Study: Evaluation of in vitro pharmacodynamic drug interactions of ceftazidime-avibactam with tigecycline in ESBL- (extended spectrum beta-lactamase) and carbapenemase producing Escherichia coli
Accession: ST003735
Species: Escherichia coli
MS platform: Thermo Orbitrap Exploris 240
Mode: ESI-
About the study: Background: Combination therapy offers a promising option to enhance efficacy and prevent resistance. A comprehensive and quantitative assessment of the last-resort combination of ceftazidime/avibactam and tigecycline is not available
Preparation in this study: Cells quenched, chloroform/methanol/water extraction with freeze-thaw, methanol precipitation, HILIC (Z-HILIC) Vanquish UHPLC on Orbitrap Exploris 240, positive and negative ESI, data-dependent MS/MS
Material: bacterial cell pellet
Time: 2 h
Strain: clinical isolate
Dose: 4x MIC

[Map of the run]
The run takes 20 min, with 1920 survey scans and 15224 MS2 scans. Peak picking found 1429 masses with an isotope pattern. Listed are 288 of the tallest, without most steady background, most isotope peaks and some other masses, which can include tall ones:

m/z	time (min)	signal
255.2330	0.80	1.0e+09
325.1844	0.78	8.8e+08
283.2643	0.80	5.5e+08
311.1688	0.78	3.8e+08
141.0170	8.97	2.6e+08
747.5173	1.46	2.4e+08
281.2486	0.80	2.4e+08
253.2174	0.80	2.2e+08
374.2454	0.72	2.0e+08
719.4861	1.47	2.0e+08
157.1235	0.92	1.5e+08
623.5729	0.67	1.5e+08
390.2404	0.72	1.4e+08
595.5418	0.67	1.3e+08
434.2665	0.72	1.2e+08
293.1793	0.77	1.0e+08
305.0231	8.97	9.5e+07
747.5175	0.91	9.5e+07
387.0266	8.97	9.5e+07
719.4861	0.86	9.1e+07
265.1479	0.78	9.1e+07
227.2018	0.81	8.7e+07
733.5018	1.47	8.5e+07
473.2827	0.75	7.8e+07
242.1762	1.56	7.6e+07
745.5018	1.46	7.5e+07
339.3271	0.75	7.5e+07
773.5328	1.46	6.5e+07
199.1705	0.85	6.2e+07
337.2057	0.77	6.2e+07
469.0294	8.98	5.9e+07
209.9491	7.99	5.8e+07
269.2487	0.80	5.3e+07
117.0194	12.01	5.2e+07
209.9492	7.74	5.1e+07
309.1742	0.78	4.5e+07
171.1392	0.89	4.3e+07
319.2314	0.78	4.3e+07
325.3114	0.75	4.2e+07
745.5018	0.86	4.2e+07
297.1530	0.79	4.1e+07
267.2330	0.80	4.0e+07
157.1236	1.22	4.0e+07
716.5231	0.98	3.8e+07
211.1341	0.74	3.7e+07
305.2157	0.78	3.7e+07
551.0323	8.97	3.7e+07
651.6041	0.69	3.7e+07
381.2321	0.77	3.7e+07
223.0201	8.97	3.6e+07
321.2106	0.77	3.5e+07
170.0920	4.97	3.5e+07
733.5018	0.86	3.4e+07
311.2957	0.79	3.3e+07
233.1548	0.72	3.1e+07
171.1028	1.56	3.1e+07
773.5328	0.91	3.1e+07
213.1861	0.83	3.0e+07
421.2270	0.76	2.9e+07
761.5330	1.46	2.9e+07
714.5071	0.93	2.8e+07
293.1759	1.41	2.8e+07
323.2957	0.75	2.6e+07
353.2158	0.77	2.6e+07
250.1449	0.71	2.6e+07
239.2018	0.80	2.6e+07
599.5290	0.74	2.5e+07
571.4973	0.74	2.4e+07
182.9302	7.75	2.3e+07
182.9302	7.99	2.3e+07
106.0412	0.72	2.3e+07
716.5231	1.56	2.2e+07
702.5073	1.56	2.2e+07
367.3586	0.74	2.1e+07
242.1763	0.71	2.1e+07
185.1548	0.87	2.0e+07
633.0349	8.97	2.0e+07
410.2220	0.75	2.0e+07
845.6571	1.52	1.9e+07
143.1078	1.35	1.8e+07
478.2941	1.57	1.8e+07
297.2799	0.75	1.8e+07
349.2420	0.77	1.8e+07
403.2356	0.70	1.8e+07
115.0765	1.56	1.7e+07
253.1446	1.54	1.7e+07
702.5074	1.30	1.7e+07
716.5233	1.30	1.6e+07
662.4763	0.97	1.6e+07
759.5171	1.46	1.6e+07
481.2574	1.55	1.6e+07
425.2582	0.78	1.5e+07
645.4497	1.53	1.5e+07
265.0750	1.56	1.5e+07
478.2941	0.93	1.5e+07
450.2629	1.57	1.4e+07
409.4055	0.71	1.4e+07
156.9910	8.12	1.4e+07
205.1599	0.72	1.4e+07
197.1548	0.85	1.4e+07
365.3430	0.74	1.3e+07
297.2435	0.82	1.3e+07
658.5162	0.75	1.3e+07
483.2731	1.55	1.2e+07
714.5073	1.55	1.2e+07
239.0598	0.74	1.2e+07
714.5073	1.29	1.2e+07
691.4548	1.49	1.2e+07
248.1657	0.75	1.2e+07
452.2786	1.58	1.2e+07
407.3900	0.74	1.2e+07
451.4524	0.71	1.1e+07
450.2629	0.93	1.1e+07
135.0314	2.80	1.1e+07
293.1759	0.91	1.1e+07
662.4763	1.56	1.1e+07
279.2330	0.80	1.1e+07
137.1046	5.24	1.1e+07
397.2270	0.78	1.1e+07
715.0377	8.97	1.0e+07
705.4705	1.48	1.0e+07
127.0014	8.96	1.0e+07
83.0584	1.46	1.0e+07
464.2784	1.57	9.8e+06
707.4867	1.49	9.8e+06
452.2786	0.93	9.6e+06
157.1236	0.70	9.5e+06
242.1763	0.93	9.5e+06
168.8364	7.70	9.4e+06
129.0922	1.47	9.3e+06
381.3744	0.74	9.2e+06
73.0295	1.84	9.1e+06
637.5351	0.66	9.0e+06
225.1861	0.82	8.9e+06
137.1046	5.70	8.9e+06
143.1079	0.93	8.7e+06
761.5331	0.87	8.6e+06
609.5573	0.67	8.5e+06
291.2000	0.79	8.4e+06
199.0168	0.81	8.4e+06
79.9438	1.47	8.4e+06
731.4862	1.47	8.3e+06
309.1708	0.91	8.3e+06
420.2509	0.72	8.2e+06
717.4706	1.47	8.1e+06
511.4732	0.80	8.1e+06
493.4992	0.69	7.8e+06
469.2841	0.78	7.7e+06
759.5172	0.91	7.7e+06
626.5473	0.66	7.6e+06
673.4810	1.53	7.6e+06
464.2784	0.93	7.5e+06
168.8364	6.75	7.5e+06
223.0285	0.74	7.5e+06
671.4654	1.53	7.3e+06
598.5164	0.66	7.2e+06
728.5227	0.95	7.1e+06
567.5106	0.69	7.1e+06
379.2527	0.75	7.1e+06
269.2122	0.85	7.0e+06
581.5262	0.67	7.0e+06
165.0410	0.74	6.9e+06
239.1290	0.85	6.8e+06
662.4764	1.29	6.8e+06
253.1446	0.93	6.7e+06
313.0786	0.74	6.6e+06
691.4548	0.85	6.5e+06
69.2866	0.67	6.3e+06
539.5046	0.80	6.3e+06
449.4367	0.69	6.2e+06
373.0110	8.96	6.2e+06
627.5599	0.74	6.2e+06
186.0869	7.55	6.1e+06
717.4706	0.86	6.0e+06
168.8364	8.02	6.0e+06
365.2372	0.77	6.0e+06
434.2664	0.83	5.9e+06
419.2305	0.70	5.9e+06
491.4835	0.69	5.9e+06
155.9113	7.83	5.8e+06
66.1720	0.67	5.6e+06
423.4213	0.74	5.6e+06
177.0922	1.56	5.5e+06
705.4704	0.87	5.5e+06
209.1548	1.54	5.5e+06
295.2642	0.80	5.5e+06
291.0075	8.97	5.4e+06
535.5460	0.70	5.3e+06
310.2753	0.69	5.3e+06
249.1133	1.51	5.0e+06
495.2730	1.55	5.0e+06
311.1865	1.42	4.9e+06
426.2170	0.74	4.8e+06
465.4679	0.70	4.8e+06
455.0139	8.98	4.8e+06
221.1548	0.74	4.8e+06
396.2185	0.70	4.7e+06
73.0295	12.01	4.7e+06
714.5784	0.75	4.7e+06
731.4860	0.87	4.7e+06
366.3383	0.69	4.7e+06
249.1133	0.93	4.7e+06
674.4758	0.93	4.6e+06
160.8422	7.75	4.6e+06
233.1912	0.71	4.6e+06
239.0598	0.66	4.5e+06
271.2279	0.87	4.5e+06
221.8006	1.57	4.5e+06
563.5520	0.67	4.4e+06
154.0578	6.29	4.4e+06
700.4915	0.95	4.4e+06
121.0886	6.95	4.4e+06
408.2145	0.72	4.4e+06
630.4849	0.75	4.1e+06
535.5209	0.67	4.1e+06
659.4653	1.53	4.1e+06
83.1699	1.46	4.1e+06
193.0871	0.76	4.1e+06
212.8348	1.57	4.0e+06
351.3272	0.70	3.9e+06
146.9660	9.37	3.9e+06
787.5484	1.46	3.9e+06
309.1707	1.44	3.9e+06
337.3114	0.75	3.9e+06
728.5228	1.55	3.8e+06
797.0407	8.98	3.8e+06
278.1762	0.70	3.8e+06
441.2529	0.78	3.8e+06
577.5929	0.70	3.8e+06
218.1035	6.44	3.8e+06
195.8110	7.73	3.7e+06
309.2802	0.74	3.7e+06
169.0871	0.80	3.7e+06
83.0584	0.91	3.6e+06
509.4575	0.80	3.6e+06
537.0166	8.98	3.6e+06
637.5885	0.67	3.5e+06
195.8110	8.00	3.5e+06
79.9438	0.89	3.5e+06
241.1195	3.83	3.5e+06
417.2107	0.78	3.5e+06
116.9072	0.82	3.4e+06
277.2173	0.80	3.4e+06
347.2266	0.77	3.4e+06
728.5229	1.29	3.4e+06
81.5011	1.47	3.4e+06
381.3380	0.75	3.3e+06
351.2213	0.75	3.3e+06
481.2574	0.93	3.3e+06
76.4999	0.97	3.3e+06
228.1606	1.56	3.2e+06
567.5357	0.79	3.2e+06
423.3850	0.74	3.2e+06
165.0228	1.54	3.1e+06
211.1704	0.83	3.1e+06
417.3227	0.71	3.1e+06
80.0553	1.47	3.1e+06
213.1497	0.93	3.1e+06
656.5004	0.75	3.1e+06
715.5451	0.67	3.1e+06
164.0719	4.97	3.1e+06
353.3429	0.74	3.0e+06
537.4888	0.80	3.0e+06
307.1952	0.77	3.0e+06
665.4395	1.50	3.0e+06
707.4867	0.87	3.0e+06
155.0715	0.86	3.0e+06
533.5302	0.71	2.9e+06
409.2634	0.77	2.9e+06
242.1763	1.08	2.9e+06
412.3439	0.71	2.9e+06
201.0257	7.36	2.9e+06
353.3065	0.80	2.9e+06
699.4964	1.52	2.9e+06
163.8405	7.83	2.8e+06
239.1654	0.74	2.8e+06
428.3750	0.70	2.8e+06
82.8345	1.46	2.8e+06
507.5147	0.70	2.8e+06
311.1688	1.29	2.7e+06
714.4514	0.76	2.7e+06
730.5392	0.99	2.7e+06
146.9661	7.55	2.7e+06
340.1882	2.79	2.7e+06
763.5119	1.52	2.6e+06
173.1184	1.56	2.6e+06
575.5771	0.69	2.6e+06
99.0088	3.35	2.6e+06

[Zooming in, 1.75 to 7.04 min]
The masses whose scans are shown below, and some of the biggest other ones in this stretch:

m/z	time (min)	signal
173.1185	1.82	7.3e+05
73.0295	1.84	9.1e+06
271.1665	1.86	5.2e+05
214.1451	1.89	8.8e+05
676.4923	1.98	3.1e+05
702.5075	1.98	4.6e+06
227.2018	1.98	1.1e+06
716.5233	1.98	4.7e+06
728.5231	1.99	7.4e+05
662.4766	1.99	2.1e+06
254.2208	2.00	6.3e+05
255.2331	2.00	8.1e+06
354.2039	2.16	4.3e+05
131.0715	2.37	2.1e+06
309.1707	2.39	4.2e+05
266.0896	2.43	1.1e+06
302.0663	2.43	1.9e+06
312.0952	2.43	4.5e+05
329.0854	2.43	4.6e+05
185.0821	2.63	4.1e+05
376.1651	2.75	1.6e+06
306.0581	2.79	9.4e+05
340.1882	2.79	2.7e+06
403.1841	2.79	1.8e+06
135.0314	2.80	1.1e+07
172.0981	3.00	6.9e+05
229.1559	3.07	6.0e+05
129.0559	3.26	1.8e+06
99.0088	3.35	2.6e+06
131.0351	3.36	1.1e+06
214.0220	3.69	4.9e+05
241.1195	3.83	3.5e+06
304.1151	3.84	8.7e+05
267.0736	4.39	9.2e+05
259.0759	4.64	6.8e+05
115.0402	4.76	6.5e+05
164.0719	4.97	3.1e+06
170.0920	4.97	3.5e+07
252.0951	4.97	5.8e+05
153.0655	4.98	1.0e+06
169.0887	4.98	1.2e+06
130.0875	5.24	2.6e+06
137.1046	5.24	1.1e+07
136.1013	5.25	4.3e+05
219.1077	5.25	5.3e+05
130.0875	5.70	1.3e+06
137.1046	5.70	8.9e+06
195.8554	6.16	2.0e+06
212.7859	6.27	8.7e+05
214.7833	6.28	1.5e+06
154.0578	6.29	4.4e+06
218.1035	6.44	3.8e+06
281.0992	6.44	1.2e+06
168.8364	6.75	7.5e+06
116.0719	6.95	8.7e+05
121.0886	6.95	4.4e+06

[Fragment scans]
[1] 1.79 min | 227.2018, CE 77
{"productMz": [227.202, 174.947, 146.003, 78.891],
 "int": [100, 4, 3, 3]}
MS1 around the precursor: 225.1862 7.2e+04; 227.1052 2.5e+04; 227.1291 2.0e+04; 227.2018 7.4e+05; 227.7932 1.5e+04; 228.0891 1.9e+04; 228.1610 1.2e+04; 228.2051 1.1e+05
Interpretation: Ion formula C14H27O2-; adduct and structure open. Possibly formed in the source.

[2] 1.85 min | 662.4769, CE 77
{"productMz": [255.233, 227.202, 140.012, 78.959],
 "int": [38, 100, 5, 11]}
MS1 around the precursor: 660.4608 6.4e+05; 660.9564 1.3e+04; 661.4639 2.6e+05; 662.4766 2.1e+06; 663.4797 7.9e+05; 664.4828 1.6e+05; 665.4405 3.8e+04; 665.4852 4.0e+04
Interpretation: Fragments are those of a phosphatidylethanolamine. Mass fits PE 14:0_16:0, C35H70NO8P, as [M-H]-. Branching and the place of the chain on the backbone are not determined.
Annotated peaks:
  255.233: C16H31O2-
  227.202: C14H27O2-
  140.012: C2H7NO4P-
  78.959: O3P-

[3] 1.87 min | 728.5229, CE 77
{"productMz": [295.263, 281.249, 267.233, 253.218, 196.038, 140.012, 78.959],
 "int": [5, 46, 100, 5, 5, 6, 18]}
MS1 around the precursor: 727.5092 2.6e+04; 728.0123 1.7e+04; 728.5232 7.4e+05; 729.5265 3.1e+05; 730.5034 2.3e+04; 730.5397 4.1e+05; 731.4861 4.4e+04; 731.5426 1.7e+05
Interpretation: [M-H]- of PE 17:1_18:1, C40H76NO8P (rule-based lipid annotation). Double-bond positions are not determined.
Annotated peaks:
  295.263: C19H35O2-
  281.249: C18H33O2-
  267.233: C17H31O2-
  253.218: C16H29O2-
  196.038: C5H11NO5P-
  140.012: C2H7NO4P-
  78.959: O3P-

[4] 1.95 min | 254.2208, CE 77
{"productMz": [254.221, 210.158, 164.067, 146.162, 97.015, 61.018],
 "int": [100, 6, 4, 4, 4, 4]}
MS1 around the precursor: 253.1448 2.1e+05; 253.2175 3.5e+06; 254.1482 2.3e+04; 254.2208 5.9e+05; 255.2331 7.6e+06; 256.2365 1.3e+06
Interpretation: Ion formula C16H29O2-; adduct and structure open. The selected precursor is its M+1 isotope peak.

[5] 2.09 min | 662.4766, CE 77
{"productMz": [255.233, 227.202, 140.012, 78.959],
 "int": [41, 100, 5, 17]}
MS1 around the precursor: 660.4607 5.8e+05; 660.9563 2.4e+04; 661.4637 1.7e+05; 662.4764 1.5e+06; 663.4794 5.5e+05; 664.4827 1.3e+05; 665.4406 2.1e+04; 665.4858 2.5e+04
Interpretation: phosphatidylethanolamine; PE 14:0_16:0; C35H70NO8P; [M-H]-.
Annotated peaks:
  255.233: C16H31O2-
  227.202: C14H27O2-
  140.012: C2H7NO4P-
  78.959: O3P-

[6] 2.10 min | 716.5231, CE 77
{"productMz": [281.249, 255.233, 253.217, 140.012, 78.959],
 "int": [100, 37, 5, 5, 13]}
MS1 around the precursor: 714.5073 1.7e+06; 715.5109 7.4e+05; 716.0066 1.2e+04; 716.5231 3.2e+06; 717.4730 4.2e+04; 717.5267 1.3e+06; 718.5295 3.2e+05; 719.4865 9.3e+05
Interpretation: Lipid: PE 16:0_18:1 (C39H76NO8P, [M-H]-).
Annotated peaks:
  281.249: C18H33O2-
  255.233: C16H31O2-
  253.217: C16H29O2-
  140.012: C2H7NO4P-
  78.959: O3P-

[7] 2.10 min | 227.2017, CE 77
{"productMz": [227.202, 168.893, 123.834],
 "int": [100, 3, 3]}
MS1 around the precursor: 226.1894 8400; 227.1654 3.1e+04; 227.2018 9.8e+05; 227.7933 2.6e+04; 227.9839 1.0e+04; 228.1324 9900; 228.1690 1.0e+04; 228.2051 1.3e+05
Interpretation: Ion formula C14H27O2-; adduct and structure open. This scan alone may not settle the call.

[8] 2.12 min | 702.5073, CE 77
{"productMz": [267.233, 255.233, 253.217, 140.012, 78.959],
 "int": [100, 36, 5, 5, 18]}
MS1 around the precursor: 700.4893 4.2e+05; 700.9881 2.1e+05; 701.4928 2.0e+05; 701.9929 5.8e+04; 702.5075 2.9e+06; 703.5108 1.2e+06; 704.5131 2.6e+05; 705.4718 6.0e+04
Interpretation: Fragments are those of a phosphatidylethanolamine. Mass fits PE 16:0_17:1, C38H74NO8P, as [M-H]-.
Annotated peaks:
  267.233: C17H31O2-
  255.233: C16H31O2-
  253.217: C16H29O2-
  140.012: C2H7NO4P-
  78.959: O3P-

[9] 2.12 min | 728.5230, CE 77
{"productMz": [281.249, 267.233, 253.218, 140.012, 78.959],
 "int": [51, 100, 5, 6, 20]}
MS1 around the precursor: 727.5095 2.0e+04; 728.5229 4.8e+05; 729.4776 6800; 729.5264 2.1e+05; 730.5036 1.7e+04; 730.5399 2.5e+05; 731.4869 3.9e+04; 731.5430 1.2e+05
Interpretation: PE 17:1_18:1, C40H76NO8P, [M-H]-; phosphatidylethanolamine by its class-specific fragments.
Annotated peaks:
  281.249: C18H33O2-
  267.233: C17H31O2-
  253.218: C16H29O2-
  140.012: C2H7NO4P-
  78.959: O3P-

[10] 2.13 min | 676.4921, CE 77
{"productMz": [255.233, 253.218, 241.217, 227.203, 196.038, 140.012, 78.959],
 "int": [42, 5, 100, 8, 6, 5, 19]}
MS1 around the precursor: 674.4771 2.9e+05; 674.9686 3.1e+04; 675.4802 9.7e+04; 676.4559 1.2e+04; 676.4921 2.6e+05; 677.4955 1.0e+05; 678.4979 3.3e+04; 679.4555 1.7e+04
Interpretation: phosphatidylethanolamine; PE 15:0_16:0; C36H72NO8P; [M-H]-.
Annotated peaks:
  255.233: C16H31O2-
  253.218: C16H29O2-
  241.217: C15H29O2-
  196.038: C5H11NO5P-
  140.012: C2H7NO4P-
  78.959: O3P-

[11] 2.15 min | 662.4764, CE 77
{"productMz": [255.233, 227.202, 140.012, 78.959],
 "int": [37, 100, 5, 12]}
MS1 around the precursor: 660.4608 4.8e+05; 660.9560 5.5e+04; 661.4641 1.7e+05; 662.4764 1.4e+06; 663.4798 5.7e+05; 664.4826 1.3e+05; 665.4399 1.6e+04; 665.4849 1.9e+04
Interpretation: The fragments point to phosphatidylethanolamine: PE 14:0_16:0, C35H70NO8P, [M-H]-.
Annotated peaks:
  255.233: C16H31O2-
  227.202: C14H27O2-
  140.012: C2H7NO4P-
  78.959: O3P-

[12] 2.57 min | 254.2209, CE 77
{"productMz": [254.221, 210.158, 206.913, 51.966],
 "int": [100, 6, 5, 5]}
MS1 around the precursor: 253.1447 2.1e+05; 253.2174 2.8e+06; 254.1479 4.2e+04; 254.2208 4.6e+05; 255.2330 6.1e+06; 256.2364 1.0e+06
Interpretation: Ion formula C16H29O2-; adduct and structure open. The selected precursor is its M+1 isotope peak.

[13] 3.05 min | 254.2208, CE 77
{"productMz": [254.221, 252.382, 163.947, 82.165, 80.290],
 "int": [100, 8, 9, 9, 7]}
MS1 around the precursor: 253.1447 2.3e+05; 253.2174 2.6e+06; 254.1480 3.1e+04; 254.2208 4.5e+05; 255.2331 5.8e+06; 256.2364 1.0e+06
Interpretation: Best ion formula, uncertain: C16H29O2-. The selected precursor is its M+1 isotope peak.

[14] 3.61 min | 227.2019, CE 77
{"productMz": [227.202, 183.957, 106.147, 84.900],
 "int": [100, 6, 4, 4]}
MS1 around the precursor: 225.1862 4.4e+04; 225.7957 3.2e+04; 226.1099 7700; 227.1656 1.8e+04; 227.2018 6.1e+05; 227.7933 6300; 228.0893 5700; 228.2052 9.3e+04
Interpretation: Best ion formula, uncertain: C14H27O2-. Possibly formed in the source.

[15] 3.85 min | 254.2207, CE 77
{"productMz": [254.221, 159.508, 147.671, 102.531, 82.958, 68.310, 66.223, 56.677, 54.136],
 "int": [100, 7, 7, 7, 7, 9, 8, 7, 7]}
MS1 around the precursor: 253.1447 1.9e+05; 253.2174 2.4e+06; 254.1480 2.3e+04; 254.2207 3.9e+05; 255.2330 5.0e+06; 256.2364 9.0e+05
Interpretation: Best ion formula, uncertain: C16H29O2-. The selected precursor is its M+1 isotope peak.

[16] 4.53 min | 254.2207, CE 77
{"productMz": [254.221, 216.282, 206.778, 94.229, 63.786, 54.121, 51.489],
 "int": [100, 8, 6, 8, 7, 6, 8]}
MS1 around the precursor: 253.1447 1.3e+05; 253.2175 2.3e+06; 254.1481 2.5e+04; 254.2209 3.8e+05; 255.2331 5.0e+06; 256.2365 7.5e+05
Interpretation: Best ion formula, uncertain: C16H29O2-. The selected precursor is its M+1 isotope peak.

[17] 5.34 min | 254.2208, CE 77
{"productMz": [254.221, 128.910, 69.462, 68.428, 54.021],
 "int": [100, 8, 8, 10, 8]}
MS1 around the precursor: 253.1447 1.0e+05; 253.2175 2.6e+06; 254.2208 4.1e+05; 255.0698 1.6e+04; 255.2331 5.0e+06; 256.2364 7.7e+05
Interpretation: Ion formula C16H29O2-; adduct and structure open. The selected precursor is its M+1 isotope peak.

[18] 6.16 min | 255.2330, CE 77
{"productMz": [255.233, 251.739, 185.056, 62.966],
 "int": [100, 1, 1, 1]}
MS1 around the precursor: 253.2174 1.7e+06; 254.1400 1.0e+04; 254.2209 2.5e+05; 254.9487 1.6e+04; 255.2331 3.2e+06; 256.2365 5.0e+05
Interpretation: Ion formula C16H31O2-; adduct and structure open. Possibly formed in the source.

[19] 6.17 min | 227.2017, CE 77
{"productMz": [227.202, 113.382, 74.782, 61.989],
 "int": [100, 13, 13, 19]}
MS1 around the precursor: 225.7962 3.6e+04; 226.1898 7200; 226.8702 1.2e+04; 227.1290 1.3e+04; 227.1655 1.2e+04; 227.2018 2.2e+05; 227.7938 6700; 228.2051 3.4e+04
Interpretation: Ion formula C14H27O2-; adduct and structure open. This scan alone may not settle the call.

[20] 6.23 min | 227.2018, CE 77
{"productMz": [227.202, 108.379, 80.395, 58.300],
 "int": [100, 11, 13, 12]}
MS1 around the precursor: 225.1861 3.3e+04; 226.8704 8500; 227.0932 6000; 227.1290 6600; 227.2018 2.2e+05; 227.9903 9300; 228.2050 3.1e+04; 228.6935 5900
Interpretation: Ion formula C14H27O2-; adduct and structure open. This scan alone may not settle the call.

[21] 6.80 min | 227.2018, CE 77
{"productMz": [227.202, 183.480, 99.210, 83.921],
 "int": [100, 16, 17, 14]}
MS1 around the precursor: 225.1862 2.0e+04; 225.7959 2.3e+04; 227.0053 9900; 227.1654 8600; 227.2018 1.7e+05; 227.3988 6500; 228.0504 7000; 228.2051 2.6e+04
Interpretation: Best ion formula, uncertain: C14H27O2-. This scan alone may not settle the call.

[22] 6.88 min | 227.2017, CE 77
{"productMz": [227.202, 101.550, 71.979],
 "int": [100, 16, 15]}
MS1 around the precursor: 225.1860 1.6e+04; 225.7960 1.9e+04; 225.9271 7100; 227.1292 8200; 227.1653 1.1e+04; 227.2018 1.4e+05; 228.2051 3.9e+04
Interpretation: Best ion formula, uncertain: C14H27O2-. This scan alone may not settle the call.

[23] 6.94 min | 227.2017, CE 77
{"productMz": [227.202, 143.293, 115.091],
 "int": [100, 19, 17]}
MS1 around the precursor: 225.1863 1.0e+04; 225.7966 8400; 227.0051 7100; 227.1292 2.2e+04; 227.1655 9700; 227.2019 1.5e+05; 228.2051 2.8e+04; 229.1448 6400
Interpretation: Ion formula C14H27O2-; adduct and structure open. This scan alone may not settle the call.

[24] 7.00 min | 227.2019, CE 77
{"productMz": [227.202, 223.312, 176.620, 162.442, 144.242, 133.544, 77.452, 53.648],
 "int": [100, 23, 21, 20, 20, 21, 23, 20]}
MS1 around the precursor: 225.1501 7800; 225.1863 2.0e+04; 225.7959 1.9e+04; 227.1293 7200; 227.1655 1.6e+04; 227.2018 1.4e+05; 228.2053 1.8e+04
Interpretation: Ion formula C14H27O2-; adduct and structure open. This scan alone may not settle the call. Much of the strong signal is not assigned to this ion.

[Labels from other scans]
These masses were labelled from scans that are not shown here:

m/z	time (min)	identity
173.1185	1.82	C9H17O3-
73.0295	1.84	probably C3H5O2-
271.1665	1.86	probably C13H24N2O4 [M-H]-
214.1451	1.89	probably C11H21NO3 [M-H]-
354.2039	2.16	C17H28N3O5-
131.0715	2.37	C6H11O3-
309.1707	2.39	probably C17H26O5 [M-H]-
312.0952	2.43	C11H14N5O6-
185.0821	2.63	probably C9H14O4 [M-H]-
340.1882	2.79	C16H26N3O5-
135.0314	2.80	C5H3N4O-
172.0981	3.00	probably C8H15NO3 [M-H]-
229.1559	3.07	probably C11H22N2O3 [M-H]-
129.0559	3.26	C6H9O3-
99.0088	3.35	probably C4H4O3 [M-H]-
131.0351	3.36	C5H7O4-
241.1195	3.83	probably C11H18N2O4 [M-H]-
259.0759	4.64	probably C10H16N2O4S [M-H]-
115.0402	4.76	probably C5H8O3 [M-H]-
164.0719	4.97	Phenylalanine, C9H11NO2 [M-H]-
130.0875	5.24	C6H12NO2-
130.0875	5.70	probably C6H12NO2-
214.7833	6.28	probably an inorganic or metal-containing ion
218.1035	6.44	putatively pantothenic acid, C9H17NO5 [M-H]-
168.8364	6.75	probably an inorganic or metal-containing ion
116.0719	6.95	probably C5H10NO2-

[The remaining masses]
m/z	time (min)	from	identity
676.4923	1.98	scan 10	PE 15:0_16:0, C36H72NO8P [M-H]-
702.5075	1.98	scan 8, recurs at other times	PE 16:0_17:1, C38H74NO8P [M-H]- (perhaps background, or a peak's tail)
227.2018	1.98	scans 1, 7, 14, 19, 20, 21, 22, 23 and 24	probably C14H27O2-
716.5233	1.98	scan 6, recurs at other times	PE 16:0_18:1, C39H76NO8P [M-H]- (perhaps background, or a peak's tail)
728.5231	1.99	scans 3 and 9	PE 17:1_18:1, C40H76NO8P [M-H]-
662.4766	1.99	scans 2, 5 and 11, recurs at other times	PE 14:0_16:0, C35H70NO8P [M-H]- (perhaps background, or a peak's tail)
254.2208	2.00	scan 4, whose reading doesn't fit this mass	no label
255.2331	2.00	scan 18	probably C16H31O2-
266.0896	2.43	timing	probably [M-H]- of the molecule that gives 312.0952 (C10H13N5O4)
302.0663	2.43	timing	probably [M+Cl]- of the molecule that gives 312.0952 (C10H13N5O4)
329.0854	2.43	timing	probably [M+NO3]- of the molecule that gives 312.0952 (C10H13N5O4)
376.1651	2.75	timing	probably [M+Cl]- of the molecule that gives 340.1882 (C16H27N3O5)
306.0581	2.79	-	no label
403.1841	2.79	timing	probably [M+NO3]- of the molecule that gives 340.1882 (C16H27N3O5)
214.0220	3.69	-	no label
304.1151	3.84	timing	probably [M+NO3]- of the molecule that gives 241.1195 (C11H18N2O4)
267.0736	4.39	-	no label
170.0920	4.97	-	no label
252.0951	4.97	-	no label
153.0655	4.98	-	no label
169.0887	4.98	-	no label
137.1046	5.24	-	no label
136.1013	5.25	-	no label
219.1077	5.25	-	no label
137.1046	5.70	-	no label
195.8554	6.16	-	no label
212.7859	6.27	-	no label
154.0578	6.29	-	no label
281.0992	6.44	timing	probably [M+NO3]- of the molecule that gives 218.1035 (putatively pantothenic acid)
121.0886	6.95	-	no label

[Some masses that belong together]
- At 2.43 min, 4 masses probably come from one molecule, C10H13N5O4: 312.0952 [M+HCOO]-, 266.0896 [M-H]-, 302.0663 [M+Cl]- and 329.0854 [M+NO3]-.
- At 2.79 min, 3 masses probably come from one molecule, C16H27N3O5: 340.1882 [M-H]-, 376.1651 [M+Cl]- and 403.1841 [M+NO3]-.
- At 3.83 min, 2 masses probably come from one molecule, C11H18N2O4: 241.1195 [M-H]- and 304.1151 [M+NO3]-.
- At 6.44 min, 2 masses probably come from one molecule, putatively pantothenic acid (C9H17NO5): 218.1035 [M-H]- and 281.0992 [M+NO3]-.